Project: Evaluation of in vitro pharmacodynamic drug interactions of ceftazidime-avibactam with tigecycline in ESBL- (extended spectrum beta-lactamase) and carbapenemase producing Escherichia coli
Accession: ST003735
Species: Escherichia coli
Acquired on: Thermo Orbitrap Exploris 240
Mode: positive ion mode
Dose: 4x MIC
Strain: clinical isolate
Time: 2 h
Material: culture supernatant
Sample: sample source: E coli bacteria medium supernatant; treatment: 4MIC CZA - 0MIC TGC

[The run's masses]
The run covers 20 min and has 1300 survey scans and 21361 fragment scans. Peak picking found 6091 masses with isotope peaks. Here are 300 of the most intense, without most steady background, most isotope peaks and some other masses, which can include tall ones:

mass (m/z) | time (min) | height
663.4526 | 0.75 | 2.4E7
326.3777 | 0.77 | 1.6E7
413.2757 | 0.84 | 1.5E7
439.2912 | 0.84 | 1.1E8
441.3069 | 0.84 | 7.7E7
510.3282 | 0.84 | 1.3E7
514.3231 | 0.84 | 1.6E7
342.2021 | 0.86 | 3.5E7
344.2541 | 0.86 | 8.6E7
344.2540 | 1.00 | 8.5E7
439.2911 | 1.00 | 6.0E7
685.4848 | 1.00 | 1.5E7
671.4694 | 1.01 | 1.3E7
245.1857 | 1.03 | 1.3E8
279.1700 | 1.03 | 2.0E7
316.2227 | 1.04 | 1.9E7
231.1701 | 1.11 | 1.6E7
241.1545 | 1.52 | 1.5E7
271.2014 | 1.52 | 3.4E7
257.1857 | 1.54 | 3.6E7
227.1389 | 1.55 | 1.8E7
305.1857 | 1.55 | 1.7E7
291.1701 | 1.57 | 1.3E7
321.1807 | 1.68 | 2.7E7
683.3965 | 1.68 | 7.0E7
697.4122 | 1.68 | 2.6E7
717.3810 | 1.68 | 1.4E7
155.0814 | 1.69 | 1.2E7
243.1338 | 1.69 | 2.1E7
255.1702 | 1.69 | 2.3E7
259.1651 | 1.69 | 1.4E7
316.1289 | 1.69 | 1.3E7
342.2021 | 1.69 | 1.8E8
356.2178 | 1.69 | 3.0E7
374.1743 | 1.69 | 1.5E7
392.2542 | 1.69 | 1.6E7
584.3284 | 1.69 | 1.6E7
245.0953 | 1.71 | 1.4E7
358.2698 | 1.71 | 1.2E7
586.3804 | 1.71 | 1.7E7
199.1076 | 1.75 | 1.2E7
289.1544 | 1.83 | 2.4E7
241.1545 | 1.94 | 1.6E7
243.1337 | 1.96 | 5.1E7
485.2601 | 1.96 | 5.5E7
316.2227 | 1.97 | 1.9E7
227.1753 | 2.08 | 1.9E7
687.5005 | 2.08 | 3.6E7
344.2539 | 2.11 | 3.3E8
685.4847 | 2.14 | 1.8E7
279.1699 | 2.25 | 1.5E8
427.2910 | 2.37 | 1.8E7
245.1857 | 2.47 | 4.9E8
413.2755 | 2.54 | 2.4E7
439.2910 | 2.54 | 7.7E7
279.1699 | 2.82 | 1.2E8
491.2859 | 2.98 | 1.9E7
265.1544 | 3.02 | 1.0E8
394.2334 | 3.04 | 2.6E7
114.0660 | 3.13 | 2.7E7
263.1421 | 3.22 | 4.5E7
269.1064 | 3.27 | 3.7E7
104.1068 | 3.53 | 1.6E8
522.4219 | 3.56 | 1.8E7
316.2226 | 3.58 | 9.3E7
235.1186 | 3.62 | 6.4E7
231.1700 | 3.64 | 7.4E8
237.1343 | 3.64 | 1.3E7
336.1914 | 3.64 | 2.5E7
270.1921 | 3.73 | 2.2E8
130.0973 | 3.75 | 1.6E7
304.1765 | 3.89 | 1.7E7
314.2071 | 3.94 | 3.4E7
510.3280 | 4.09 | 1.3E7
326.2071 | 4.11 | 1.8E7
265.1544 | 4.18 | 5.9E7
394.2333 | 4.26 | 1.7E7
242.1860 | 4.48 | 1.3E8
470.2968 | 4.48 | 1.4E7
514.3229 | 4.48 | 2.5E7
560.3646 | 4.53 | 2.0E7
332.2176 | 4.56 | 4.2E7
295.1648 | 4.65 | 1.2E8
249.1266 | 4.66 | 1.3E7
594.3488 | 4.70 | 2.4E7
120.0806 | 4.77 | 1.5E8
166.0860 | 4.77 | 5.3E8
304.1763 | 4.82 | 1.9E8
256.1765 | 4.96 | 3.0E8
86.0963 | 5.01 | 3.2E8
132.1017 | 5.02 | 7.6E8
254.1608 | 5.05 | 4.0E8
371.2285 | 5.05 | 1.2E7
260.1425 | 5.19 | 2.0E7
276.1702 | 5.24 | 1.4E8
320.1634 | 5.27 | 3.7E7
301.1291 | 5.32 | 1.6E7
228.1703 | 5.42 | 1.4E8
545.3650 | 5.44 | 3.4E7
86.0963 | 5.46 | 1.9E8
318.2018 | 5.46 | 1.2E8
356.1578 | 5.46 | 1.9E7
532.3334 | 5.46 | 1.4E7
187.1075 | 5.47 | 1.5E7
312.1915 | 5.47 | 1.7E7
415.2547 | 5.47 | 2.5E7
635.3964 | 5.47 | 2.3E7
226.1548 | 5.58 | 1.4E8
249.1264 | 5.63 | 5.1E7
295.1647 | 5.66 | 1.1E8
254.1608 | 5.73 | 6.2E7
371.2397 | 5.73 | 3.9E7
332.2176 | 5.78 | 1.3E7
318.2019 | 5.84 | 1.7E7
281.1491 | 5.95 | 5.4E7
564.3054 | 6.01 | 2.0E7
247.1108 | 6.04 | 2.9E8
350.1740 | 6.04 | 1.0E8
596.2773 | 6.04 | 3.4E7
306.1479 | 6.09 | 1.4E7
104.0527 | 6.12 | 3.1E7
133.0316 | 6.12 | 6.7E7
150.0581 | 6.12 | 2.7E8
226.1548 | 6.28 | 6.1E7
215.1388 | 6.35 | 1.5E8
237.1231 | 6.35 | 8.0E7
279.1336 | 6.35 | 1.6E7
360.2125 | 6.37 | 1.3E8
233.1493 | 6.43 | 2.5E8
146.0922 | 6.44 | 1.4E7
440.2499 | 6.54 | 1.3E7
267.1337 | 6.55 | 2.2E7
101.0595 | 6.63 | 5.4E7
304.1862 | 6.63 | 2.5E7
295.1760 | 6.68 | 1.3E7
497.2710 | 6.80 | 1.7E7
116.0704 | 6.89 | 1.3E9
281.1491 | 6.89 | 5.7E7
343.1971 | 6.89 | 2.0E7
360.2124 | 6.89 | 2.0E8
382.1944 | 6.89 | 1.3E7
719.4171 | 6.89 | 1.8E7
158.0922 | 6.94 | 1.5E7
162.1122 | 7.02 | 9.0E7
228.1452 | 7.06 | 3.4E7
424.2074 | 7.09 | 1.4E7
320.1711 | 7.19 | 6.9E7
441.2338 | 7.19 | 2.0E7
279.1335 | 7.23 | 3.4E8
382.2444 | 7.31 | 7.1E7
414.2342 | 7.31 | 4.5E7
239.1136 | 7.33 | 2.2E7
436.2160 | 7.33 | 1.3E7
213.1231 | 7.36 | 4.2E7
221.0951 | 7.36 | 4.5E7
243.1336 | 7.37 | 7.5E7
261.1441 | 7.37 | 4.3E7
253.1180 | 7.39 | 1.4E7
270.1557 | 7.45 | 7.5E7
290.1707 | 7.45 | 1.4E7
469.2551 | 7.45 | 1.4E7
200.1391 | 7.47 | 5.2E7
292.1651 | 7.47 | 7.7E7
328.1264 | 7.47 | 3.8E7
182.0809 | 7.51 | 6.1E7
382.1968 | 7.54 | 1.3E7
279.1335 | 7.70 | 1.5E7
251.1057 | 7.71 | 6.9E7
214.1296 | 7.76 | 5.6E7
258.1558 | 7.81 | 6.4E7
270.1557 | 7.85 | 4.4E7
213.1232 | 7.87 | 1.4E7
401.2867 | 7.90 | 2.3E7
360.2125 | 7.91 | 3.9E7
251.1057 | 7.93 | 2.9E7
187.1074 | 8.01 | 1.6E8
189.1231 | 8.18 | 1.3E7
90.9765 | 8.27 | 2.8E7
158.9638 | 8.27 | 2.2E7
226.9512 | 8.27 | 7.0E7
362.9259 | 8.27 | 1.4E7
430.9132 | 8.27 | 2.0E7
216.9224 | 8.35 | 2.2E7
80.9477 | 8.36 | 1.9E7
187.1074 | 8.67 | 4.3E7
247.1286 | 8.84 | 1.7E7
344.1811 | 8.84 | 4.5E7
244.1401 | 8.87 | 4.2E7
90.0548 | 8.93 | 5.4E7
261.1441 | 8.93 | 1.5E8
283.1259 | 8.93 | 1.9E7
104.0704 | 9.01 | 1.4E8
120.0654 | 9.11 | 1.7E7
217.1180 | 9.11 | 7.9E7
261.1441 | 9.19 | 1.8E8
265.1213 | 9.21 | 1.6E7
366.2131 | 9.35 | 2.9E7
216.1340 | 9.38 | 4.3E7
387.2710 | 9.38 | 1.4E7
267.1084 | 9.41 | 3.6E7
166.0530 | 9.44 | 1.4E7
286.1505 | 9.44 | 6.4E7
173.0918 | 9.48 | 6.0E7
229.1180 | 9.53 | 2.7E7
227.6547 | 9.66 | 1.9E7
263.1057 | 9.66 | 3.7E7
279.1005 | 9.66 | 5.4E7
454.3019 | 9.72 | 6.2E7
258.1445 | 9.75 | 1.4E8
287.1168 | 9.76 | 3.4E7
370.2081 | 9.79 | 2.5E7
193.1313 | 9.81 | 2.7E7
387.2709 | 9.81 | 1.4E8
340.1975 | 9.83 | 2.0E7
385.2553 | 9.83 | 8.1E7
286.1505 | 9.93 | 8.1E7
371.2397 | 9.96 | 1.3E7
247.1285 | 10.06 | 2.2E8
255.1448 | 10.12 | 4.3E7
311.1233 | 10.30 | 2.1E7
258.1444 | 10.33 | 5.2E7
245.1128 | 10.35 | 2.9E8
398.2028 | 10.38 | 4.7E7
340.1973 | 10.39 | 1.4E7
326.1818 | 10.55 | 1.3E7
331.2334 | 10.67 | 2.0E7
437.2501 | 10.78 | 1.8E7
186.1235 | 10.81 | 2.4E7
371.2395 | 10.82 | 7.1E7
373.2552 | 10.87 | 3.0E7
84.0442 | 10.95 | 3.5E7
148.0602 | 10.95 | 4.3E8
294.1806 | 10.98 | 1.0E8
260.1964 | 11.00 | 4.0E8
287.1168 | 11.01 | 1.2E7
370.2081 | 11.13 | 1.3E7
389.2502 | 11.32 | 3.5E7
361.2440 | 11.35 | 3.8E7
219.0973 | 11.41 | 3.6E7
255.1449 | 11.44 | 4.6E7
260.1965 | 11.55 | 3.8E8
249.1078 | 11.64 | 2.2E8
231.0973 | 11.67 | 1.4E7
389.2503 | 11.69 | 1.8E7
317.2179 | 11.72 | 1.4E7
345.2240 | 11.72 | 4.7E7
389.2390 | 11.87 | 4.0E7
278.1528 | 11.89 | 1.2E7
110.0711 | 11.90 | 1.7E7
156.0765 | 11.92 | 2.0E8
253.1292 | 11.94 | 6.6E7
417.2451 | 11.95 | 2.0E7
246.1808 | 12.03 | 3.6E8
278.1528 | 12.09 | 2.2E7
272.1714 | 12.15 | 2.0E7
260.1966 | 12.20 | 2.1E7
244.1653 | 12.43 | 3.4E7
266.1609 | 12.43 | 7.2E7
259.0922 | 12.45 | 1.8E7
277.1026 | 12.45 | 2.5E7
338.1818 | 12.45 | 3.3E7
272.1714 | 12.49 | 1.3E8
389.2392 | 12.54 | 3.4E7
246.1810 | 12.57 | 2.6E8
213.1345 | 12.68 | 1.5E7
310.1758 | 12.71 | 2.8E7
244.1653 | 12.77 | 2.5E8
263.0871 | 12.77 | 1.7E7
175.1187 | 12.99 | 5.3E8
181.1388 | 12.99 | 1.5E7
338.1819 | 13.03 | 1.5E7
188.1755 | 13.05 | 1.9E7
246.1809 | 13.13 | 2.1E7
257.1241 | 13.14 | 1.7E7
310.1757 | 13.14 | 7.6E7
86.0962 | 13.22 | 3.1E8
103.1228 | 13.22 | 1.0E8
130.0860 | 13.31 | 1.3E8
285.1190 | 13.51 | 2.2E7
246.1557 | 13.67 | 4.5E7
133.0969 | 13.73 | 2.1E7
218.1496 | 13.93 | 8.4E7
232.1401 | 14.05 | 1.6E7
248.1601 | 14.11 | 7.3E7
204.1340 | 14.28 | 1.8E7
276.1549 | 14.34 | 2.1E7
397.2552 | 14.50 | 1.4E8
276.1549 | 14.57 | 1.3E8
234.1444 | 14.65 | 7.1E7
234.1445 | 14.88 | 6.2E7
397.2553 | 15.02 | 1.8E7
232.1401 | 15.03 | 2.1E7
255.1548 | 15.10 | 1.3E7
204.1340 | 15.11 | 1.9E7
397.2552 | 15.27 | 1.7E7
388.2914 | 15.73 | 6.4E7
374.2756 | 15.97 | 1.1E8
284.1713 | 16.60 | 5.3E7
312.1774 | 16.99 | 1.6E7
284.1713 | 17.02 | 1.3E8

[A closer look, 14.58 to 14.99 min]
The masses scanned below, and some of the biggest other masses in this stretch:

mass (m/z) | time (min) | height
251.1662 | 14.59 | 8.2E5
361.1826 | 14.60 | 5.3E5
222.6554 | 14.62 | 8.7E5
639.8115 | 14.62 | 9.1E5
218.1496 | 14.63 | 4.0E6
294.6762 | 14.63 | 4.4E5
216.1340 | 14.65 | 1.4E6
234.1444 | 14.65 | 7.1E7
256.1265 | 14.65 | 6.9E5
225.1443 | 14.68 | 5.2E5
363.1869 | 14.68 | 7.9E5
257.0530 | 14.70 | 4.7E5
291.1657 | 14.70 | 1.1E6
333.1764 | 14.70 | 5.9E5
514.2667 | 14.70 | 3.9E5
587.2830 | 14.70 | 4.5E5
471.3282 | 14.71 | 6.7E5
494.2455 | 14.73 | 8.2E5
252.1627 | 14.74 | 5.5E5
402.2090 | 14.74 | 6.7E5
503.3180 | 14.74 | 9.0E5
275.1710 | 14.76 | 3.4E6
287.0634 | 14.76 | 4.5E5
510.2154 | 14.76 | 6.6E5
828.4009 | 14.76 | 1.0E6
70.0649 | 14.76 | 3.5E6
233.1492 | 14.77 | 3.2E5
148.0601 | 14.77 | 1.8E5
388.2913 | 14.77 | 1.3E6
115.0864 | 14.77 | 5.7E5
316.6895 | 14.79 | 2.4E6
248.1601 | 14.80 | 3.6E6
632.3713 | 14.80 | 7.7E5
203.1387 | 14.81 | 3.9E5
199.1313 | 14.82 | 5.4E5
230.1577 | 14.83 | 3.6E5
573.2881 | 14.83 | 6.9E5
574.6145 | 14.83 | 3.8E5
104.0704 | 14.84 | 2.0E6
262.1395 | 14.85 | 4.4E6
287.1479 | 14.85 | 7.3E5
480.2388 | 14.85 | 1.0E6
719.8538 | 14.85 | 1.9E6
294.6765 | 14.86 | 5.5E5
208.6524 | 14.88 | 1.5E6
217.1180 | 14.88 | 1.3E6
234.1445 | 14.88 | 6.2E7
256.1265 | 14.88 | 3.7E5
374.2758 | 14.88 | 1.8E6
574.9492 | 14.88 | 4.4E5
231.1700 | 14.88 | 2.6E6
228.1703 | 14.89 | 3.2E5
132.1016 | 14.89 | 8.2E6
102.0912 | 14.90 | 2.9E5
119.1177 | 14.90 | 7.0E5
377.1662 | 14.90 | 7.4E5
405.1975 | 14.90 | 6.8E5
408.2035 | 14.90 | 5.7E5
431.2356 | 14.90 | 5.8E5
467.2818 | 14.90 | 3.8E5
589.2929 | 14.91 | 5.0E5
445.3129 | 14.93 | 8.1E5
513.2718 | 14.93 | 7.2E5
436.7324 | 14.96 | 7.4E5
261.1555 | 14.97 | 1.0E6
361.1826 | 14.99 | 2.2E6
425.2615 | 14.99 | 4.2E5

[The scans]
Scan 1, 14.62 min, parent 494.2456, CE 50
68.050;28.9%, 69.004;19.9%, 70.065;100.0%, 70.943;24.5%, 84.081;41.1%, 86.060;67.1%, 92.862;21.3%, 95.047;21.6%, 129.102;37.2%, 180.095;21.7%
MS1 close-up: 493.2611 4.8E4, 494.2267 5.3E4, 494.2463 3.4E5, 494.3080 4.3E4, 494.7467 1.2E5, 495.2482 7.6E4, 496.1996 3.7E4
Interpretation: By mass alone: 129.102 C6H13N2O+, 86.060 C4H8NO+, 84.081 C5H10N+, 70.065 C4H8N+, 68.050 C4H6N+.

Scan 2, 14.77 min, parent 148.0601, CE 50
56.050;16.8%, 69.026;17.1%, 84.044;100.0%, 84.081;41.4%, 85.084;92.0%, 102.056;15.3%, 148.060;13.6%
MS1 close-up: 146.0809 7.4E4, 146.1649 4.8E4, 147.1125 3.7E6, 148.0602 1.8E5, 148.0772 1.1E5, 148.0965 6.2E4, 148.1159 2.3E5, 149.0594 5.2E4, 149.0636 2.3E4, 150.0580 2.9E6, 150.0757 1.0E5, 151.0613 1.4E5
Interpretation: Composition C5H10NO4+; not identified further. Possibly formed in the source. The spectrum may be mixed.

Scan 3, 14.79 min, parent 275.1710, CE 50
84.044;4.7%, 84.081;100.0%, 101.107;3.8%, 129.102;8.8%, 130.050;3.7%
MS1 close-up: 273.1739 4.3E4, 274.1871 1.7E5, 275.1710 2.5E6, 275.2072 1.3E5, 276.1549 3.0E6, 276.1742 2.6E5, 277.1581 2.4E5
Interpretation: [M+H]+ of C11H22N4O4; a weak lead is Lys-Gln, NCCCCC(N)C(=O)NC(CCC(N)=O)C(=O)O or something close to it. (p = 0.61). Likely class: Carboxylic acids and derivatives.
Fragment ions: m/z 129.102 C6H13N2O+; m/z 84.081 C5H10N+; m/z 84.044 C4H6NO+

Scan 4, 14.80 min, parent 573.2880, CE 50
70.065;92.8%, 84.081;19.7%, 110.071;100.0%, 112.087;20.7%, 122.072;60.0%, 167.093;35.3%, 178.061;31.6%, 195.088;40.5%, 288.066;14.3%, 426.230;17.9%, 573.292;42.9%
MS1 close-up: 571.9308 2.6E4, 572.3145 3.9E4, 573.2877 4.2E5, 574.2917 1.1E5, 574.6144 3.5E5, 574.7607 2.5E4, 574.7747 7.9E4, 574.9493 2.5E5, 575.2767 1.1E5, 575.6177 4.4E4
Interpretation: Ion C25H37N10O6+, likely [M+H]+ of C25H36N10O6; structure open. (p = 0.89). Likely class: Polypeptides.
Fragment ions: m/z 573.292 precursor; m/z 288.066 C18H10NO3+; m/z 195.088 C8H11N4O2+; m/z 178.061 C8H8N3O2+; m/z 167.093 C7H11N4O+; m/z 122.072 C6H8N3+; m/z 112.087 C5H10N3+; m/z 110.071 C5H8N3+; m/z 84.081 C5H10N+; m/z 70.065 C4H8N+
Structure candidates for C25H36N10O6 [M+H]+, most likely first: NCC(=O)NC(Cc1cnc[nH]1)C(=O)NC(CCCN=C(N)N)C(=O)NCC(=O)NC(Cc1ccccc1)C(=O)O 0.15; N=C(N)NCCCC(NC(=O)CNC(=O)C(Cc1cnc[nH]1)NC(=O)CN)C(=O)NC(Cc1ccccc1)C(=O)O (in silico) 0.04; not listed 0.81

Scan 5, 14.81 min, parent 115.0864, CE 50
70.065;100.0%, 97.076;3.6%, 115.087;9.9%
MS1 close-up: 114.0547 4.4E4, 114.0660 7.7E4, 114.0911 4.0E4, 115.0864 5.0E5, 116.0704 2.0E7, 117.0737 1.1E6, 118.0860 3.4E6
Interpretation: Composition C5H11N2O+; not identified further. (p = 1.00). Likely class: Carboxylic acids and derivatives.
Fragment ions: m/z 115.087 precursor; m/z 70.065 C4H8N+

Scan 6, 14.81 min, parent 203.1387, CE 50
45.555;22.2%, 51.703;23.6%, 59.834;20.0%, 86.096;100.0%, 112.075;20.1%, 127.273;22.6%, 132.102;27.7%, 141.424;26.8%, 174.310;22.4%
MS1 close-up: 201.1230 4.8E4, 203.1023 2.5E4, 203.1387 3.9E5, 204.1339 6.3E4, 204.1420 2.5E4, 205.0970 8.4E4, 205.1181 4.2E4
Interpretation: Ion C9H19N2O3+, likely [M+H]+ of C9H18N2O3; structure open. (p = 0.83). Likely class: Carboxylic acids and derivatives.
Fragment ions: m/z 132.102 C6H14NO2+; m/z 112.075 C6H10NO+; m/z 86.096 C5H12N+
Structure candidates for C9H18N2O3 [M+H]+, most likely first: Ala-Leu, CC(C)CC(NC(=O)C(C)N)C(=O)O 0.37; Ala-Ile, CCC(C)C(NC(=O)C(C)N)C(=O)O 0.04; not listed 0.59

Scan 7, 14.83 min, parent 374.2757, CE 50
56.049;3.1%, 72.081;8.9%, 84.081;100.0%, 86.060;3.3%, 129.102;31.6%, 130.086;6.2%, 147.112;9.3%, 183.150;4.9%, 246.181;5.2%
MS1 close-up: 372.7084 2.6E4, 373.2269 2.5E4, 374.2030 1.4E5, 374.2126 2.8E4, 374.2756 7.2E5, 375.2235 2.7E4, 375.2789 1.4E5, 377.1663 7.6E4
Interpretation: [M+H]+ of C17H35N5O4; a weak lead is lysylvalyllysine, CC(C)C(NC(=O)C(N)CCCCN)C(=O)NC(CCCCN)C(=O)O or something close to it. (p = 0.52). Likely class: Polypeptides.
Fragment ions: m/z 246.181 C11H24N3O3+; m/z 147.112 C6H15N2O2+; m/z 130.086 C6H12NO2+; m/z 129.102 C6H13N2O+; m/z 84.081 C5H10N+; m/z 72.081 C4H10N+
Structure candidates for C17H35N5O4 [M+H]+, most likely first: lysylvalyllysine, CC(C)C(NC(=O)C(N)CCCCN)C(=O)NC(CCCCN)C(=O)O 0.38; not listed 0.62

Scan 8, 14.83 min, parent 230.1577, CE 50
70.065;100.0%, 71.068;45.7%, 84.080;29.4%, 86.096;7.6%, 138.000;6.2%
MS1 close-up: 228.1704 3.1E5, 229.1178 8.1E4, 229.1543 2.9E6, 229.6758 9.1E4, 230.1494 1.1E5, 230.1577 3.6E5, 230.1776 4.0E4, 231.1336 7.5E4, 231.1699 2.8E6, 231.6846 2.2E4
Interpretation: Composition C11H21N2O3+; not identified further. The selected precursor is its M+1 isotope peak. (p = 0.93)

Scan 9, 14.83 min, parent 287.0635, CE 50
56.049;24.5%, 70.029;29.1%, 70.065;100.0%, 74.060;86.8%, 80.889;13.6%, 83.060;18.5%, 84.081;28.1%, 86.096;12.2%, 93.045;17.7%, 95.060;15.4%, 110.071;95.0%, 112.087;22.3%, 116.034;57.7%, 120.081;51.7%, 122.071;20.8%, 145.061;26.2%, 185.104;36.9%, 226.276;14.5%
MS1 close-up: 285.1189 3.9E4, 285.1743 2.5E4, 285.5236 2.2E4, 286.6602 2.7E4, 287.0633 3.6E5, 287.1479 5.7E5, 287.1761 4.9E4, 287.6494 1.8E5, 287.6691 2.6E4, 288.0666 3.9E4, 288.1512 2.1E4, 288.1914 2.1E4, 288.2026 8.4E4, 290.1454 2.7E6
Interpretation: Ion C7H16N2O8P+, likely [M+H]+ of C7H15N2O8P; structure open. (p = 0.79) Likely class: Carboxylic acids and derivatives. This scan alone may not settle the call. The spectrum may be mixed.
Fragment ions: m/z 145.061 C5H9N2O3+; m/z 116.034 C4H6NO3+; m/z 95.060 C5H7N2+; m/z 93.045 C5H5N2+; m/z 86.096 C5H12N+; m/z 84.081 C5H10N+; m/z 83.060 C4H7N2+; m/z 74.060 C3H8NO+; m/z 70.065 C4H8N+; m/z 70.029 C3H4NO+; m/z 56.049 C3H6N+
Structure candidates for C7H15N2O8P [M+H]+, most likely first: CC(O)C(N)C(=O)NC(COP(=O)(O)O)C(=O)O (in silico) 0.12; not listed 0.88

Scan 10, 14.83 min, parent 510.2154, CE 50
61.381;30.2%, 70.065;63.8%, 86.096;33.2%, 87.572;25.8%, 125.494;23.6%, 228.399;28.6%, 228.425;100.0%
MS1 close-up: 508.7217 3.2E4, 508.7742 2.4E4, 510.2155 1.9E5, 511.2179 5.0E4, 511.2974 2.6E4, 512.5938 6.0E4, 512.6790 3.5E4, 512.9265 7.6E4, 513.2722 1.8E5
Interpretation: Composition C18H36N7O6S2+; not identified further. This scan alone may not settle the call. Much of the strong signal is not assigned to this ion.

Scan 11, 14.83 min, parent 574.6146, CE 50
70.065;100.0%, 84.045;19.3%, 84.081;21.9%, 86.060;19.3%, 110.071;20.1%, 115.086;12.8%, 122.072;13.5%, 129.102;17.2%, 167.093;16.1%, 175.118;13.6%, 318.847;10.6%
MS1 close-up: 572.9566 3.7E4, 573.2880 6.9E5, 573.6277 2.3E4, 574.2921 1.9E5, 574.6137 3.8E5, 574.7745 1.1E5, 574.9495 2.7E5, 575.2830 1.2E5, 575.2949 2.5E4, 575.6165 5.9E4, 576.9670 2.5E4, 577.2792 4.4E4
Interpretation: By mass alone: 129.102 C6H13N2O+, 115.086 C5H11N2O+, 110.071 C5H8N3+, 86.060 C4H8NO+, 84.081 C5H10N+, 84.045 C4H6NO+, 70.065 C4H8N+. The spectrum may be mixed.

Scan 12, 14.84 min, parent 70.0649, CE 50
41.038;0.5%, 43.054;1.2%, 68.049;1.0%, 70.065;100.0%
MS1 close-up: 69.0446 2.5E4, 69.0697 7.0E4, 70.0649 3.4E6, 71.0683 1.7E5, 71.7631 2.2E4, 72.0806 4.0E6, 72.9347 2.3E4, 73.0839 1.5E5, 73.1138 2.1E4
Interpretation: Composition C4H8N+; not identified further. Possibly formed in the source. (p = 0.99).
Fragment ions: m/z 70.065 precursor; m/z 43.054 C3H7+; m/z 41.038 C3H5+

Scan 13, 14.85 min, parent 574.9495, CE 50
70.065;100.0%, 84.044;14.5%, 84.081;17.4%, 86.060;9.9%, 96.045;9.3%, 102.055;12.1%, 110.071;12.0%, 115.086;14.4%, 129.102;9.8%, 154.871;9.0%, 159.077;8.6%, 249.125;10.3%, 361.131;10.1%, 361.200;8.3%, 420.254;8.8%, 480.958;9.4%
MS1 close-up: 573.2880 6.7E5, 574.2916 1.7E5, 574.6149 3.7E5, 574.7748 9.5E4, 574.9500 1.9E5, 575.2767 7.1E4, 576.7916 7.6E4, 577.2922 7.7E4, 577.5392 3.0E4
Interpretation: By mass alone: 129.102 C6H13N2O+, 115.086 C5H11N2O+, 110.071 C5H8N3+, 102.055 C4H8NO2+, 86.060 C4H8NO+, 84.081 C5H10N+, 84.044 C4H6NO+, 70.065 C4H8N+. The spectrum may be mixed.

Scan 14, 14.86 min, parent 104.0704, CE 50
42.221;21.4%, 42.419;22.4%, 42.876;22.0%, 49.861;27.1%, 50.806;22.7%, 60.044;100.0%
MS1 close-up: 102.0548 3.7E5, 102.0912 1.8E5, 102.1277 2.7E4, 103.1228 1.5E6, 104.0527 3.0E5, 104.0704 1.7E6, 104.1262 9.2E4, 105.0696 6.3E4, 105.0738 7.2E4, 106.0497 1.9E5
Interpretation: Composition C4H10NO2+; not identified further. This scan alone may not settle the call. Much of the strong signal is not assigned to this ion.

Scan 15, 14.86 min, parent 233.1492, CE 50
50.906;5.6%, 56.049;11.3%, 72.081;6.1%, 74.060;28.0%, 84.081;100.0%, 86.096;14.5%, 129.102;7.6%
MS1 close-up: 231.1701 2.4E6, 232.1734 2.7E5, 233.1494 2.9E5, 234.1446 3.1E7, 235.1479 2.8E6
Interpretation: By mass alone: 129.102 C6H13N2O+, 86.096 C5H12N+, 84.081 C5H10N+, 74.060 C3H8NO+, 72.081 C4H10N+, 56.049 C3H6N+. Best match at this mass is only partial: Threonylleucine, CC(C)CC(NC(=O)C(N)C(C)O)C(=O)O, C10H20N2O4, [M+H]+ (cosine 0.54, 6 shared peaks).

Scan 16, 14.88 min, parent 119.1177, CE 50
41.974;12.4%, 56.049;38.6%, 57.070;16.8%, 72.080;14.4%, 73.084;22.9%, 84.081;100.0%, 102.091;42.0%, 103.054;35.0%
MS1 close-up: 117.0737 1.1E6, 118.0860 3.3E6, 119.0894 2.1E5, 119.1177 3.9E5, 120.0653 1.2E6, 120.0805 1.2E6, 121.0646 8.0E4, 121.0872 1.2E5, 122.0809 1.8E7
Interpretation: Ion C5H15N2O+, likely [M+H]+ of C5H14N2O; structure open. (p = 0.80).
Fragment ions: m/z 102.091 C5H12NO+; m/z 84.081 C5H10N+; m/z 72.080 C4H10N+; m/z 57.070 C4H9+; m/z 56.049 C3H6N+
Structure candidates for C5H14N2O [M+H]+, most likely first: 3-Hydroxycadaverine, NCCC(O)CCN 0.10; 1,4-diaminopentan-3-ol, CC(N)C(O)CCN 0.04; not listed 0.86

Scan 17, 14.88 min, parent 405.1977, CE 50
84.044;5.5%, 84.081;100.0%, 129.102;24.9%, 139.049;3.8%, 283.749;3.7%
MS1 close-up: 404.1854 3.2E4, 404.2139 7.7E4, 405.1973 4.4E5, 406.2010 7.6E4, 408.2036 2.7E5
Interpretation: [M+H]+ of C16H28N4O8; a weak lead is Lys-Glu-Glu, NCCCCC(N)C(=O)NC(CCC(=O)O)C(=O)NC(CCC(=O)O)C(=O)O or something close to it. (p = 0.51).
Fragment ions: m/z 129.102 C6H13N2O+; m/z 84.081 C5H10N+; m/z 84.044 C4H6NO+
Structure candidates for C16H28N4O8 [M+H]+, most likely first: Lys-Glu-Glu, NCCCCC(N)C(=O)NC(CCC(=O)O)C(=O)NC(CCC(=O)O)C(=O)O 0.18; Glu-Lys-Glu, NCCCCC(NC(=O)C(N)CCC(=O)O)C(=O)NC(CCC(=O)O)C(=O)O 0.06; not listed 0.76

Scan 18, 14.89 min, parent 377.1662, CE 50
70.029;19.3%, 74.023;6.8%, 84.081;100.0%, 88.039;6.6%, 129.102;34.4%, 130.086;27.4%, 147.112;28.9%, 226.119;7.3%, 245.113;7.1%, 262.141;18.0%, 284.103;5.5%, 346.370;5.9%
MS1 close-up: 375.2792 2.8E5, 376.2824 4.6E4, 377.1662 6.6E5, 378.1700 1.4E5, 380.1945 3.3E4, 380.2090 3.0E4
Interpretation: [M+H]+ of C14H24N4O8; a weak lead is Lys-Asp-Asp, NCCCCC(N)C(=O)NC(CC(=O)O)C(=O)NC(CC(=O)O)C(=O)O or something close to it. (p = 0.50).
Fragment ions: m/z 245.113 C10H17N2O5+; m/z 147.112 C6H15N2O2+; m/z 130.086 C6H12NO2+; m/z 129.102 C6H13N2O+; m/z 88.039 C3H6NO2+; m/z 84.081 C5H10N+; m/z 74.023 C2H4NO2+; m/z 70.029 C3H4NO+

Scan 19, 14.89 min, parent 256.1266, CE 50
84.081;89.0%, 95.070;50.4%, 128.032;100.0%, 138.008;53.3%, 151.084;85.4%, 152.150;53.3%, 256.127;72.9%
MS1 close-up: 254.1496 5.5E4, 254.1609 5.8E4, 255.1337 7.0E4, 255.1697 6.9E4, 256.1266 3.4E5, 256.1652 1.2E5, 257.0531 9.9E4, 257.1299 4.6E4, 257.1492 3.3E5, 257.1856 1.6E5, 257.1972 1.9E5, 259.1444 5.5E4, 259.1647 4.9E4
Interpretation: Ion C9H19N3NaO4+, likely [M+Na]+ of C9H19N3O4; structure open. (p = 0.93). Likely class: Carboxylic acids and derivatives. Another ion of the same compound would help confirm this.
Fragment ions: m/z 256.127 precursor; m/z 151.084 C6H12N2NaO+; m/z 128.032 C3H7NNaO3+; m/z 84.081 C5H10N+

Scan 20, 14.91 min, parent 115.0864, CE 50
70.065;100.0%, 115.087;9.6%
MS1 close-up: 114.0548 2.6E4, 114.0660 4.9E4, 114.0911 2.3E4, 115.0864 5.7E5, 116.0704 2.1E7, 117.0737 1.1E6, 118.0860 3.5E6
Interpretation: Composition C5H11N2O+; not identified further. (p = 1.00). Likely class: Carboxylic acids and derivatives.
Fragment ions: m/z 115.087 precursor; m/z 70.065 C4H8N+
Structure candidates, most likely first: 3-aminopiperidin-2-one, NC1CCCNC1=O as [M+H]+ 0.27; Ornithine, NCCCC(N)C(=O)O as [M+H-H2O]+ 0.27; prolinamide, NC(=O)C1CCCN1 as [M+H]+ 0.07; not listed 0.39

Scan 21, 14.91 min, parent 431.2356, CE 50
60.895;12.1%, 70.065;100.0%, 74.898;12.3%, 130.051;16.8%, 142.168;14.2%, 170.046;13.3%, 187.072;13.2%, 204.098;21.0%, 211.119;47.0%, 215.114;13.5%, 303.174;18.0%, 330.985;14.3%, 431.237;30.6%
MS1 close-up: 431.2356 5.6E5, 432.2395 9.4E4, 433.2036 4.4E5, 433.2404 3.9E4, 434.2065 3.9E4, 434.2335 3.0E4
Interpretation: Ion C16H31N8O6+, likely [M+H]+ of C16H30N8O6; structure open. (p = 0.92). Likely class: Polypeptides. This scan alone may not settle the call.
Fragment ions: m/z 431.237 precursor; m/z 215.114 C8H15N4O3+; m/z 211.119 C9H15N4O2+; m/z 130.051 C5H8NO3+; m/z 70.065 C4H8N+

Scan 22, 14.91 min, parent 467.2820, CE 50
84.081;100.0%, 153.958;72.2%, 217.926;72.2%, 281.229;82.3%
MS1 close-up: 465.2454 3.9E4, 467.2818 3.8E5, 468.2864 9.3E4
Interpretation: [2M+H]+ of C9H19N3O4; a weak lead is Seryl-lysine, NCCCCC(NC(=O)C(N)CO)C(=O)O or something close to it. Another ion of the same compound would help confirm this. (p = 0.57).
Fragment ions: m/z 281.229 C10H29N6O3+; m/z 84.081 C5H10N+

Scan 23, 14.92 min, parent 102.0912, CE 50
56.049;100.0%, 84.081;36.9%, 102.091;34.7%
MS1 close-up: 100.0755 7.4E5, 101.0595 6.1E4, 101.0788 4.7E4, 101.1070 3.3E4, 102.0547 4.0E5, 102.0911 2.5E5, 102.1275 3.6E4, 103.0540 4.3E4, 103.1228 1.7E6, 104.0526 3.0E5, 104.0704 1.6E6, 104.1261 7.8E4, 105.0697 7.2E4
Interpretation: Appears at about the same time as scan 16, and together they fit one molecule, C5H14N2O, as [M+H]+ there and [M+H-NH3]+ here. The ion is then C5H12NO+.
Fragment ions: m/z 102.091 precursor; m/z 84.081 C5H10N+; m/z 56.049 C3H6N+

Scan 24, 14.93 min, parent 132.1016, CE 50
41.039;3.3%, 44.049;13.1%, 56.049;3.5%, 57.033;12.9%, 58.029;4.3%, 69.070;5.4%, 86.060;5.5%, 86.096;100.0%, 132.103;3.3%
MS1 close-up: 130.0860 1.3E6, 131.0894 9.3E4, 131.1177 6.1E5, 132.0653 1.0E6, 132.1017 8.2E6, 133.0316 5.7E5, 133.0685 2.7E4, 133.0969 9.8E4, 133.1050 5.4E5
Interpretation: Tentative: Leucine (C6H13NO2, [M+H]+), CC(C)CC(N)C(=O)O, or a close isomer. Could also be Norleucine (CCCCC(N)C(=O)O). (Organic acids and derivatives > Carboxylic acids and derivatives).
Fragment ions: m/z 132.103 precursor; m/z 86.096 C5H12N+; m/z 69.070 C5H9+; m/z 44.049 C2H6N+; m/z 41.039 C3H5+

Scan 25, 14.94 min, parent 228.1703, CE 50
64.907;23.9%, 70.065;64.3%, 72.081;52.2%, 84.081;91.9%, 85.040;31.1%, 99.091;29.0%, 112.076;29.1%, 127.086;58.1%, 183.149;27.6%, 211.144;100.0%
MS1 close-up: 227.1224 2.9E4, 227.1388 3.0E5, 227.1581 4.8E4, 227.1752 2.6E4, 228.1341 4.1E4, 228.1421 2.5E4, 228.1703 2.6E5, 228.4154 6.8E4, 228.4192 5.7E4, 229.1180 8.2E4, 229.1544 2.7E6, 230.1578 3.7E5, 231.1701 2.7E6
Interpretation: Composition C11H22N3O2+; not identified further. (p = 0.97).
Fragment ions: m/z 211.144 C11H19N2O2+; m/z 183.149 C10H19N2O+; m/z 127.086 C6H11N2O+; m/z 112.076 C6H10NO+; m/z 99.091 C5H11N2+; m/z 85.040 C3H5N2O+; m/z 84.081 C5H10N+; m/z 72.081 C4H10N+; m/z 70.065 C4H8N+

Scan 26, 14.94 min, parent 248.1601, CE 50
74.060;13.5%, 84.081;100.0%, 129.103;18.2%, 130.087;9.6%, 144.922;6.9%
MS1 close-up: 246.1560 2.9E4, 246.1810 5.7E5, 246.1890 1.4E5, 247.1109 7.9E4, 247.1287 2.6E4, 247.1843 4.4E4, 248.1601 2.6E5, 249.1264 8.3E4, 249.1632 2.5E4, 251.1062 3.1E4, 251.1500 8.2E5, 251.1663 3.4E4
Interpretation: Ion C10H22N3O4+, likely [M+H]+ of C10H21N3O4; structure open. (p = 1.00). Likely class: Carboxylic acids and derivatives.
Fragment ions: m/z 130.087 C6H12NO2+; m/z 129.103 C6H13N2O+; m/z 84.081 C5H10N+; m/z 74.060 C3H8NO+
Structure candidates for C10H21N3O4 [M+H]+, most likely first: Thr-Lys, CC(O)C(N)C(=O)NC(CCCCN)C(=O)O 0.15; not listed 0.85

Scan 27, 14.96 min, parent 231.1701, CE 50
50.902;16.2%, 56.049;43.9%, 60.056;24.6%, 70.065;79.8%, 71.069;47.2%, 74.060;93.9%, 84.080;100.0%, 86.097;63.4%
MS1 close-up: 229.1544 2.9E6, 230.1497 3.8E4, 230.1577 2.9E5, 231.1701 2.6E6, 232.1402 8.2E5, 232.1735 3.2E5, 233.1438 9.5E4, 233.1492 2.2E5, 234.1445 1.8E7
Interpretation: Ion C11H23N2O3+, likely [M+H]+ of C11H22N2O3; structure open. (p = 0.73).
Fragment ions: m/z 86.097 C5H12N+; m/z 84.080 C5H10N+; m/z 74.060 C3H8NO+; m/z 70.065 C4H8N+; m/z 56.049 C3H6N+

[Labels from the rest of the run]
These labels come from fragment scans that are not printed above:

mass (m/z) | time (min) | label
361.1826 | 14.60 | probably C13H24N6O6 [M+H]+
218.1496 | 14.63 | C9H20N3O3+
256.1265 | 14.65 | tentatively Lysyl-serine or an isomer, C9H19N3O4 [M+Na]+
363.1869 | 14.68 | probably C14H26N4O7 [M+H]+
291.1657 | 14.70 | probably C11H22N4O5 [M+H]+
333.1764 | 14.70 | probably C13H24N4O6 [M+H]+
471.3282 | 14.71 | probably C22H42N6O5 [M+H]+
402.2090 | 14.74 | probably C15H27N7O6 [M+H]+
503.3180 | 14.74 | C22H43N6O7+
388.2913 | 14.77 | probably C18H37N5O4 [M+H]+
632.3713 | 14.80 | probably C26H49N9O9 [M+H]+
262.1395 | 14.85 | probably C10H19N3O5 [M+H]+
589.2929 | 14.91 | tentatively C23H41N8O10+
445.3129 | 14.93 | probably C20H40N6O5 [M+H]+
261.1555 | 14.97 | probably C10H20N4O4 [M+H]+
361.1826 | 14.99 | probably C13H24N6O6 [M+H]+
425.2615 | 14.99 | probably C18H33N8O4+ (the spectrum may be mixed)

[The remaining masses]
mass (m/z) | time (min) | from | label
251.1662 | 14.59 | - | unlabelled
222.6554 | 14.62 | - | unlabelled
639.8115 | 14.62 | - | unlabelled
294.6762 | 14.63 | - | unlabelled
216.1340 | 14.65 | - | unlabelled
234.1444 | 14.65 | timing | probably [M+H]+ of the molecule that gives 256.1265 (tentatively Lysyl-serine or an isomer)
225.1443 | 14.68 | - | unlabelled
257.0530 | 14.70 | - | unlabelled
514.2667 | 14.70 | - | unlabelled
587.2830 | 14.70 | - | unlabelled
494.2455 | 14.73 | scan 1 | unlabelled
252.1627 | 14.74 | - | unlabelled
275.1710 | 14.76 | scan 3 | tentatively Lys-Gln or an isomer, C11H22N4O4 [M+H]+
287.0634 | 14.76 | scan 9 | probably C7H15N2O8P [M+H]+ (the spectrum may be mixed)
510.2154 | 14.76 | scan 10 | probably C18H36N7O6S2+ (the spectrum may be mixed)
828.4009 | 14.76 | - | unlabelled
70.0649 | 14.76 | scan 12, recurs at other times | C4H8N+ (perhaps background, or a peak's tail)
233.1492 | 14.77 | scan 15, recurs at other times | unlabelled (perhaps background, or a peak's tail)
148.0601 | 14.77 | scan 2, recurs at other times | probably C5H10NO4+ (the spectrum may be mixed) (perhaps background, or a peak's tail)
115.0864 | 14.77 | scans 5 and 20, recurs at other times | C5H11N2O+ (perhaps background, or a peak's tail)
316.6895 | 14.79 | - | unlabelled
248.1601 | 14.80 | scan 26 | probably C10H21N3O4 [M+H]+
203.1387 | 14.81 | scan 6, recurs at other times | probably C9H18N2O3 [M+H]+ (perhaps background, or a peak's tail)
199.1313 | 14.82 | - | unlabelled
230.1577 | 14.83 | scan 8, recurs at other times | perhaps an isotope peak of C11H21N2O3+ (perhaps background, or a peak's tail)
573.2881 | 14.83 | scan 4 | probably C25H36N10O6 [M+H]+
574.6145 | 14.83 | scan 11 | unlabelled
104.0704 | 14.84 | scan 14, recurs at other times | probably C4H10NO2+ (the spectrum may be mixed) (perhaps background, or a peak's tail)
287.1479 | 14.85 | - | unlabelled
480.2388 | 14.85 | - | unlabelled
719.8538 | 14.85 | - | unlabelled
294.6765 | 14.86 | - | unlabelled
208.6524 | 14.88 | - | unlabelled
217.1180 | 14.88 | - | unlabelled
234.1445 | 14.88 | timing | probably [M+H]+ of the molecule that gives 467.2818 (tentatively Seryl-lysine or an isomer)
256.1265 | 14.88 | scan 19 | probably C9H19N3O4 [M+Na]+
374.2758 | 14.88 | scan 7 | tentatively lysylvalyllysine or an isomer, C17H35N5O4 [M+H]+
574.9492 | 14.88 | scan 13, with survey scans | probably an isotope peak of 574.6145
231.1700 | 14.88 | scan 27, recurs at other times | probably C11H22N2O3 [M+H]+ (perhaps background, or a peak's tail)
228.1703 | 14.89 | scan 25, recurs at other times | C11H22N3O2+ (perhaps background, or a peak's tail)
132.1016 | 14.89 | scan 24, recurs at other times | tentatively Leucine or an isomer, C6H13NO2 [M+H]+ (perhaps background, or a peak's tail)
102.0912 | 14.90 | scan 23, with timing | probably [M+H-NH3]+ of the molecule that gives 119.1177 (C5H14N2O)
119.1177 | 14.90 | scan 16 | probably C5H14N2O [M+H]+
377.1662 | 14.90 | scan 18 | tentatively Lys-Asp-Asp or an isomer, C14H24N4O8 [M+H]+
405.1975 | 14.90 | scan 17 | tentatively Lys-Glu-Glu or an isomer, C16H28N4O8 [M+H]+
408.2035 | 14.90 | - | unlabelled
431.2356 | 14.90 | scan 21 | probably C16H30N8O6 [M+H]+
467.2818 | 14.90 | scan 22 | tentatively Seryl-lysine or an isomer, C9H19N3O4 [2M+H]+
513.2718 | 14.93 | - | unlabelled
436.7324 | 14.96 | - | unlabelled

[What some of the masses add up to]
- At 14.65 min, 2 masses probably come from one molecule, tentatively Lysyl-serine or an isomer (C9H19N3O4): 256.1265 [M+Na]+ and 234.1444 [M+H]+.
- At 14.90 min, 2 masses probably come from one molecule, tentatively Seryl-lysine or an isomer (C9H19N3O4): 467.2818 [2M+H]+ and 234.1445 [M+H]+.
- At 14.90 min, 2 masses probably come from one molecule, C5H14N2O: 119.1177 [M+H]+ and 102.0912 [M+H-NH3]+.